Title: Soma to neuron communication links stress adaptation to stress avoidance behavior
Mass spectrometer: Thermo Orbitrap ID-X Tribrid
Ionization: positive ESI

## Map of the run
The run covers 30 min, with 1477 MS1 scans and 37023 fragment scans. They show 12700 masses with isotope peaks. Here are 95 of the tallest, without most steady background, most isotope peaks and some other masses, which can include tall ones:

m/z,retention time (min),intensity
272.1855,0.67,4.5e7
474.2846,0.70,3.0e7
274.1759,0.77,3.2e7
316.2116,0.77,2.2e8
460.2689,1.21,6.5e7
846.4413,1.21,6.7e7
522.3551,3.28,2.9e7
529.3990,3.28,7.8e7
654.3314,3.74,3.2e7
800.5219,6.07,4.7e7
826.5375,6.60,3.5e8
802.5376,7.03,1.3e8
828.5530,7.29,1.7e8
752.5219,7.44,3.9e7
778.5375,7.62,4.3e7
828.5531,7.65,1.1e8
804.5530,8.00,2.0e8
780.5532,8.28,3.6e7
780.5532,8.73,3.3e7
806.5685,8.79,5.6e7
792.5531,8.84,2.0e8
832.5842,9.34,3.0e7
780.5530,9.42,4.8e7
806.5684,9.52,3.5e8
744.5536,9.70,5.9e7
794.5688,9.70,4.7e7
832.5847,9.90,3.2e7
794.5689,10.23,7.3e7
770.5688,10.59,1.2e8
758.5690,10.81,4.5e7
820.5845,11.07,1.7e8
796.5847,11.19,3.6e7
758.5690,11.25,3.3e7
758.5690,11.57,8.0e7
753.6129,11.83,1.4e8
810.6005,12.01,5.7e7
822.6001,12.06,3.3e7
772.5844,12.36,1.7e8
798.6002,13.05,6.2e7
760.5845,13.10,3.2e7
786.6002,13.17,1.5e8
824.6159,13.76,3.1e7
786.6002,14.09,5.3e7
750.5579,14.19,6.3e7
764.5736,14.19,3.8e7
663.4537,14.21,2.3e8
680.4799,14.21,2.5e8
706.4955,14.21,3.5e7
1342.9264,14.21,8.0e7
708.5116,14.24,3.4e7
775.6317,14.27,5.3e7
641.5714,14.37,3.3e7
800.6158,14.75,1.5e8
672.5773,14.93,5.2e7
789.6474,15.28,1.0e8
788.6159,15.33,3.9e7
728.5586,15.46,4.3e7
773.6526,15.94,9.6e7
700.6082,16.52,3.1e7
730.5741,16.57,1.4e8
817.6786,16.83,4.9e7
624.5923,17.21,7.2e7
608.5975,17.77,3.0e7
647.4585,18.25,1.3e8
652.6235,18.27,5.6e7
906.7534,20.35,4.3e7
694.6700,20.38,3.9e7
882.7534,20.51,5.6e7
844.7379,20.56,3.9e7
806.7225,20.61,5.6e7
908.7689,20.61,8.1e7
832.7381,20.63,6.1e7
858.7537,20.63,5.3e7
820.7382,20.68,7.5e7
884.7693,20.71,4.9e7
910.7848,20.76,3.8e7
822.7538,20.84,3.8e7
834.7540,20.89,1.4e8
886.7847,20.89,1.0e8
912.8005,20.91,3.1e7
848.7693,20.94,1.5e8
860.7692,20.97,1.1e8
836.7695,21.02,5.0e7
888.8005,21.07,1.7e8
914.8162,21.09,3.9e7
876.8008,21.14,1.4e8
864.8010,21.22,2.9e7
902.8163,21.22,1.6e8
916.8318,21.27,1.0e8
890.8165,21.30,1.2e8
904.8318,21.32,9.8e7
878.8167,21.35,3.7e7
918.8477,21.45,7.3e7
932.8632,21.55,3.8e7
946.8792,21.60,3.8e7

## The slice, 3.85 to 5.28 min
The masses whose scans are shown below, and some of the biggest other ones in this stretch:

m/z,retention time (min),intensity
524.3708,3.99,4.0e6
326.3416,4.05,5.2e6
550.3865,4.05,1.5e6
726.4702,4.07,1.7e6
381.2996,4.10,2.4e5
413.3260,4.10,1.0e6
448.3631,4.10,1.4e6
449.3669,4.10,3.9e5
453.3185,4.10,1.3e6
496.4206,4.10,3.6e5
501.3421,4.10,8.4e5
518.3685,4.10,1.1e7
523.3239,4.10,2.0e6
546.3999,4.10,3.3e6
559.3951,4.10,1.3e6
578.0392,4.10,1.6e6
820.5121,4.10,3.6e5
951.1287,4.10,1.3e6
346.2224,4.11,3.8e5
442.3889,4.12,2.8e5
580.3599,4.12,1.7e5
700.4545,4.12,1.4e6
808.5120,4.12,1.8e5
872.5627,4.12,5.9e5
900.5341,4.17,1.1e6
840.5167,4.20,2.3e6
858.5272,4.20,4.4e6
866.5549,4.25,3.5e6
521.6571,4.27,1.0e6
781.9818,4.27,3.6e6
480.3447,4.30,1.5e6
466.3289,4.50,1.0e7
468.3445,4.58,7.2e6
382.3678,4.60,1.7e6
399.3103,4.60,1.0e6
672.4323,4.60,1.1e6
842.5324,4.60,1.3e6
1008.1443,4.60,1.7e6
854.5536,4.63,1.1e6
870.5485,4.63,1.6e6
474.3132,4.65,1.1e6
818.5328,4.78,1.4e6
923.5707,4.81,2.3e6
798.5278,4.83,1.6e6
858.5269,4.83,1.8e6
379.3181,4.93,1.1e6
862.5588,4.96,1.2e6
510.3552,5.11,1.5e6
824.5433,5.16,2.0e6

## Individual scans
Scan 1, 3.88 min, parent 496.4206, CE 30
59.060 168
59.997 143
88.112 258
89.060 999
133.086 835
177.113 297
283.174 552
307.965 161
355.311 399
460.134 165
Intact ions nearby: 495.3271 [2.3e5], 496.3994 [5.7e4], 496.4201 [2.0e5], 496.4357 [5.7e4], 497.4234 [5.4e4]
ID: Composition C26H58NO7+; not identified further. Confidence 0.92.
Fragment ions:
  m/z 283.174 C12H27O7+

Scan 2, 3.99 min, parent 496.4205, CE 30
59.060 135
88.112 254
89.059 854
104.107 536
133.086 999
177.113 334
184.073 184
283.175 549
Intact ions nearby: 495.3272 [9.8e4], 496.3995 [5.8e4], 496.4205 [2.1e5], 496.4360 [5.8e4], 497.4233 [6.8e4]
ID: Ion formula probably C26H58NO7+. A better scan would help confirm this. Confidence 0.90. The spectrum may be mixed.
Fragment ions:
  m/z 283.175 C12H27O7+

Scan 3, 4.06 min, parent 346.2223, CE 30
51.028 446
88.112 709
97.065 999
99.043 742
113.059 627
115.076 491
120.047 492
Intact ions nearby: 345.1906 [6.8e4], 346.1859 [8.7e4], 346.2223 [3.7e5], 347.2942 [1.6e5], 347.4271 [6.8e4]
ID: Ion formula probably C17H32NO6+. Confidence 0.57.
Fragment ions:
  m/z 115.076 C6H11O2+
  m/z 113.059 C6H9O2+
  m/z 99.043 C5H7O2+
  m/z 97.065 C6H9O+
  m/z 88.112 C5H14N+

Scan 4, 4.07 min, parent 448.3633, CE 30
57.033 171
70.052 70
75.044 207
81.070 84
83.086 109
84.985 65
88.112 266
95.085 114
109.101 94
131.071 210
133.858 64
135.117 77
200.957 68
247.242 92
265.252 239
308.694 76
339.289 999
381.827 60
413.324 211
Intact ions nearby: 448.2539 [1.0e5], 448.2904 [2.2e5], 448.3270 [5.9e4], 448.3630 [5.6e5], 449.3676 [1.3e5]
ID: Composition C24H50NO6+; not identified further. Confidence 1.00. Likely class: Glycerolipids.
Fragment ions:
  m/z 413.324 C24H45O5+
  m/z 339.289 C21H39O3+
  m/z 135.117 C10H15+
  m/z 131.071 C6H11O3+
  m/z 109.101 C8H13+
  m/z 95.085 C7H11+
  m/z 83.086 C6H11+
  m/z 81.070 C6H9+
  m/z 75.044 C3H7O2+
  m/z 57.033 C3H5O+

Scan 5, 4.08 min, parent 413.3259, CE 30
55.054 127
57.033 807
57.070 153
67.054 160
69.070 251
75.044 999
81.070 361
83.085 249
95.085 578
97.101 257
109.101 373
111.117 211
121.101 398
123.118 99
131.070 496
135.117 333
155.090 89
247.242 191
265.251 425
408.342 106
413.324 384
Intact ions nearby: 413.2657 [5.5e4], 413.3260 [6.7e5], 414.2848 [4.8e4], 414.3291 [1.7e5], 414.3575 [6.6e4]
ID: Elutes with scan 4, and the two masses fit one molecule, C24H46O6, as [M+NH4]+ there and [M+H-H2O]+ here. The ion is then C24H45O5+.
Fragment ions:
  m/z 413.324 precursor
  m/z 265.251 C18H33O+
  m/z 247.242 C18H31+
  m/z 135.117 C10H15+
  m/z 131.070 C6H11O3+
  m/z 121.101 C9H13+
  m/z 111.117 C8H15+
  m/z 109.101 C8H13+
  m/z 97.101 C7H13+
  m/z 95.085 C7H11+
  m/z 83.085 C6H11+
  m/z 81.070 C6H9+
  m/z 75.044 C3H7O2+
  m/z 69.070 C5H9+
  m/z 67.054 C5H7+
  m/z 57.070 C4H9+
  m/z 57.033 C3H5O+
  m/z 55.054 C4H7+

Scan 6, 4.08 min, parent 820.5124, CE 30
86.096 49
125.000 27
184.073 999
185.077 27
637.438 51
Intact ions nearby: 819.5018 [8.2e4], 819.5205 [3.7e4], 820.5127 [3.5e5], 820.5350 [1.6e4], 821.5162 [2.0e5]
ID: Ion formula probably C43H76NNaO10P+. This ion alone may not settle the call. Confidence 0.52.
Fragment ions:
  m/z 637.438 C40H62O4P+
  m/z 86.096 C5H12N+

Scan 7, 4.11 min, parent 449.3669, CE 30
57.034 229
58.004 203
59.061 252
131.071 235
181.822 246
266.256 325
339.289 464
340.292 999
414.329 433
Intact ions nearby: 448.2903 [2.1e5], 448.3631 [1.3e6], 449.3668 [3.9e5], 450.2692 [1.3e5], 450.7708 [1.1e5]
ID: Ion formula probably C24H50NO6+. The selected precursor is its M+1 isotope peak.

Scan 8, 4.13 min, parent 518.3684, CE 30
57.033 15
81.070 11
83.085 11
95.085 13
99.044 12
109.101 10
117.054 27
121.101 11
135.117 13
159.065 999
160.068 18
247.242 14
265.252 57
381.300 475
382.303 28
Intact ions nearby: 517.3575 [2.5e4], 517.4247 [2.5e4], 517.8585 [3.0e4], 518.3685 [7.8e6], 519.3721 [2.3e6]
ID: Composition C27H52NO8+; not identified further. Confidence 1.00.
Fragment ions:
  m/z 381.300 C23H41O4+
  m/z 265.252 C18H33O+
  m/z 159.065 C7H11O4+

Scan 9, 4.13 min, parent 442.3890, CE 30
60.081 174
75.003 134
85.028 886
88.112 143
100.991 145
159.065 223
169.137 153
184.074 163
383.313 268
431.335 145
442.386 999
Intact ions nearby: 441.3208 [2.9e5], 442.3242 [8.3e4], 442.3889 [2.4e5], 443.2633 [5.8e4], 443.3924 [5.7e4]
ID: [M+H]+ of CAR 19:0, C26H51NO4 (rule-based lipid annotation).
Fragment ions:
  m/z 442.386 precursor
  m/z 159.065 C7H11O4+
  m/z 88.112 C5H14N+
  m/z 85.028 C4H5O2+
  m/z 60.081 C3H10N+

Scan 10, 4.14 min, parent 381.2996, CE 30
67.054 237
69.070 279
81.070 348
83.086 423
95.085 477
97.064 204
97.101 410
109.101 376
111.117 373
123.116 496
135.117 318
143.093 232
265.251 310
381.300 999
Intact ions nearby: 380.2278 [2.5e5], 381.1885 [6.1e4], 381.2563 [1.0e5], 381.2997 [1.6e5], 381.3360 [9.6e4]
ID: Comes out with scan 8, which has this ion among its fragments, so it may be a piece broken off in the ion source. Without that clue: Ion formula probably C23H41O4+. The spectrum may be mixed.
Fragment ions:
  m/z 381.300 precursor
  m/z 135.117 C10H15+
  m/z 123.116 C9H15+
  m/z 111.117 C8H15+
  m/z 109.101 C8H13+
  m/z 97.101 C7H13+
  m/z 97.064 C6H9O+
  m/z 95.085 C7H11+
  m/z 83.086 C6H11+
  m/z 81.070 C6H9+
  m/z 69.070 C5H9+
  m/z 67.054 C5H7+

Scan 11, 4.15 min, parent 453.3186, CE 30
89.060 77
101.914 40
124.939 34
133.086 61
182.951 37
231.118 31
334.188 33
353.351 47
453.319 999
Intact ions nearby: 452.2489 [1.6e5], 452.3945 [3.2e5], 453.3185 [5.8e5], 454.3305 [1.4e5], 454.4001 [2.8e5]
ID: Comes out with scan 4, and the two masses fit one molecule, C24H46O6, as [M+NH4]+ there and [M+Na]+ here. Tentatively Sorbitan stearate, CCCCCCCCCCCCCCCCCC(=O)OCC(O)C1OCC(O)C1O or a related isomer (C24H46O6, [M+Na]+).

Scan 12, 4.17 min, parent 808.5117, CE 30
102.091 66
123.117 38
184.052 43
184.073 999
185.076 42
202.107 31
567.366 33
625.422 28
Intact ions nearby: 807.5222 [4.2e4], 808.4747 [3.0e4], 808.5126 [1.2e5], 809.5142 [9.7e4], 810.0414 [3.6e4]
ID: Likely formula C44H74NO10P ([M+H]+, ion C44H75NO10P+). Confidence 0.84. Likely class: Glycerophospholipids.
Fragment ions:
  m/z 184.073 C5H15NO4P+
  m/z 102.091 C5H12NO+

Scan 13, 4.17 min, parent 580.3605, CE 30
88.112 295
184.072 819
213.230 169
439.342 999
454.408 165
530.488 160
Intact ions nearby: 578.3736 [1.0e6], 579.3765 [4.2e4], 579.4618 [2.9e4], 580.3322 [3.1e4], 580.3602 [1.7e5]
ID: Composition C28H55NO9P+; not identified further. Confidence 0.96. Likely class: Glycerophospholipids.
Fragment ions:
  m/z 439.342 C26H47O5+
  m/z 184.072 C5H15NO4P+
  m/z 88.112 C5H14N+

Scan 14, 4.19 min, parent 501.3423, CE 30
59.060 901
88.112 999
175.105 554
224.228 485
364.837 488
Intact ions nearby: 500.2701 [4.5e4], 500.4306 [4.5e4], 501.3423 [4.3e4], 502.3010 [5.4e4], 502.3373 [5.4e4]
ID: Comes out with scan 8, and together they fit one molecule, C27H48O8, as [M+NH4]+ there and [M+H]+ here. That would make the ion C27H49O8+.

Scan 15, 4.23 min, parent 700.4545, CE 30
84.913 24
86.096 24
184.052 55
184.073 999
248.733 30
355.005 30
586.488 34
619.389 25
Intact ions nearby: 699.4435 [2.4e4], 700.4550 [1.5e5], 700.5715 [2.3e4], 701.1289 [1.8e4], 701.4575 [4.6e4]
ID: Likely the lipid PS 31:2 (C37H68NO10P, [M+H-H2O]+). A better scan would help confirm this. Confidence 0.77.
Fragment ions:
  m/z 184.073 C5H15NO4P+

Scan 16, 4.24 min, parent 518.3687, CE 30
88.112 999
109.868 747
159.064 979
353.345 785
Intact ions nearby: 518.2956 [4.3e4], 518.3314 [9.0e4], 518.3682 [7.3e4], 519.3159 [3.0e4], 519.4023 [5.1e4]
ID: Composition C27H52NO8+; not identified further. A better scan would help confirm this. Confidence 0.94. The spectrum may be mixed.
Fragment ions:
  m/z 159.064 C7H11O4+

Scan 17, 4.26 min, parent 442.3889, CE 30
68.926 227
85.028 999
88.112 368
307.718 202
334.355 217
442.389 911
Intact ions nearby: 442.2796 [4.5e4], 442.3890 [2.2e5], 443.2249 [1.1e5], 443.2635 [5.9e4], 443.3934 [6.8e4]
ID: Ion formula probably C26H52NO4+. Confidence 0.84. Likely class: Fatty Acyls.
Fragment ions:
  m/z 442.389 precursor
  m/z 88.112 C5H14N+
  m/z 85.028 C4H5O2+

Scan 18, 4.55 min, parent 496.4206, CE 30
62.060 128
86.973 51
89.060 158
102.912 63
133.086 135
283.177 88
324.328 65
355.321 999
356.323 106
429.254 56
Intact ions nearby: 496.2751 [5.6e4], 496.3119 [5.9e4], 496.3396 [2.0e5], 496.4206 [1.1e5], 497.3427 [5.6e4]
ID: Ion formula probably C26H58NO7+. The call may need more than this one scan. Much of the strong signal is not assigned to this ion. The spectrum may be mixed.

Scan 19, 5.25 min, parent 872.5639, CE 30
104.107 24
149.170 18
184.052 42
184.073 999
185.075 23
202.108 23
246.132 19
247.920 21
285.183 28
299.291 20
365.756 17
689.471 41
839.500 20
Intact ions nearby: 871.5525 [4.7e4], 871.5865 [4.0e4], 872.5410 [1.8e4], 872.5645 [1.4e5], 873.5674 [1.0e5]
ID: Ion formula probably C46H83NO12P+. A better scan would help confirm this. Confidence 0.70.
Fragment ions:
  m/z 184.073 C5H15NO4P+

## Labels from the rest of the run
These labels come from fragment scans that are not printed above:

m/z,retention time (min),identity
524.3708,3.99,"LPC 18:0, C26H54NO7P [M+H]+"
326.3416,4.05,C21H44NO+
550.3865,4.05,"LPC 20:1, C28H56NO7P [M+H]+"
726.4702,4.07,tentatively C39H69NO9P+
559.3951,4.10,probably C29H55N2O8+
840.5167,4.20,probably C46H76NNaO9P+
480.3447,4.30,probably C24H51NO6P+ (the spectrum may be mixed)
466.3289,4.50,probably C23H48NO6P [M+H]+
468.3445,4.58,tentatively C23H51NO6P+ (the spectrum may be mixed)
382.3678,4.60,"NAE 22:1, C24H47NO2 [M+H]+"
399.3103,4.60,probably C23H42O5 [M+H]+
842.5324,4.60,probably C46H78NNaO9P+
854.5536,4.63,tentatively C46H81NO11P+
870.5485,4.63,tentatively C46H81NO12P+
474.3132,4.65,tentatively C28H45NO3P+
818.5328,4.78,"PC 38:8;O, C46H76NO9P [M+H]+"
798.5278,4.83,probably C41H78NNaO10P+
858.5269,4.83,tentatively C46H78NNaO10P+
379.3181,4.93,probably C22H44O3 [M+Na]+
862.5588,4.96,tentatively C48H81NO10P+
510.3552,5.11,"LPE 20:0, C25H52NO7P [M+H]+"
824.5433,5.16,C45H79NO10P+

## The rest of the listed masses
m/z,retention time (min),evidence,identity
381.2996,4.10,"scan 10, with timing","C23H41O4+, probably an in-source fragment of the molecule that gives 518.3685 (C27H48O8)"
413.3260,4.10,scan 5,C24H45O5+
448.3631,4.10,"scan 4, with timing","probably [M+NH4]+ of the molecule that gives 453.3185 (tentatively Sorbitan stearate or an isomer), usually a lab contaminant"
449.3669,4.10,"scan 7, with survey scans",probably an isotope peak of 448.3631
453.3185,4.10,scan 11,"tentatively Sorbitan stearate or an isomer, C24H46O6 [M+Na]+, usually a lab contaminant"
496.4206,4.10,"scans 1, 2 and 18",C26H58NO7+
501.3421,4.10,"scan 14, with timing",probably [M+H]+ of the molecule that gives 518.3685 (C27H48O8)
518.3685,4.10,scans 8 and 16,"C27H52NO8+, which with 501.3421, 523.3239 and 381.2996 fits [M+NH4]+ of C27H48O8"
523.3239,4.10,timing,probably [M+Na]+ of the molecule that gives 518.3685 (C27H48O8)
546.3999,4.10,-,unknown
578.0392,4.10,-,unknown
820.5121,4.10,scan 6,tentatively C43H76NNaO10P+
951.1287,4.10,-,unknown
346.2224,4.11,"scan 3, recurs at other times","tentatively C17H32NO6+ (perhaps background, or a peak's tail)"
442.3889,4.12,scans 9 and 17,"CAR 19:0, C26H51NO4 [M+H]+"
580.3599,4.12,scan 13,C28H55NO9P+
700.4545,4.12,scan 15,"likely PS 31:2, C37H68NO10P [M+H-H2O]+"
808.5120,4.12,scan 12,probably C44H74NO10P [M+H]+
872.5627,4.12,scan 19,tentatively C46H83NO12P+
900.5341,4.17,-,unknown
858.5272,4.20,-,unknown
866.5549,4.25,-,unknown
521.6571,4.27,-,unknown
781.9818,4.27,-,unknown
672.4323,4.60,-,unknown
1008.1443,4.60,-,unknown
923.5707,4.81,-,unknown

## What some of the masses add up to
- At 4.10 min, 2 masses probably come from one molecule, tentatively Sorbitan stearate or an isomer (C24H46O6), usually a lab contaminant: 453.3185 [M+Na]+ and 448.3631 [M+NH4]+.
- At 4.10 min, 4 masses probably come from one molecule, C27H48O8: 518.3685 [M+NH4]+, 501.3421 [M+H]+, 523.3239 [M+Na]+ and 381.2996 fragment.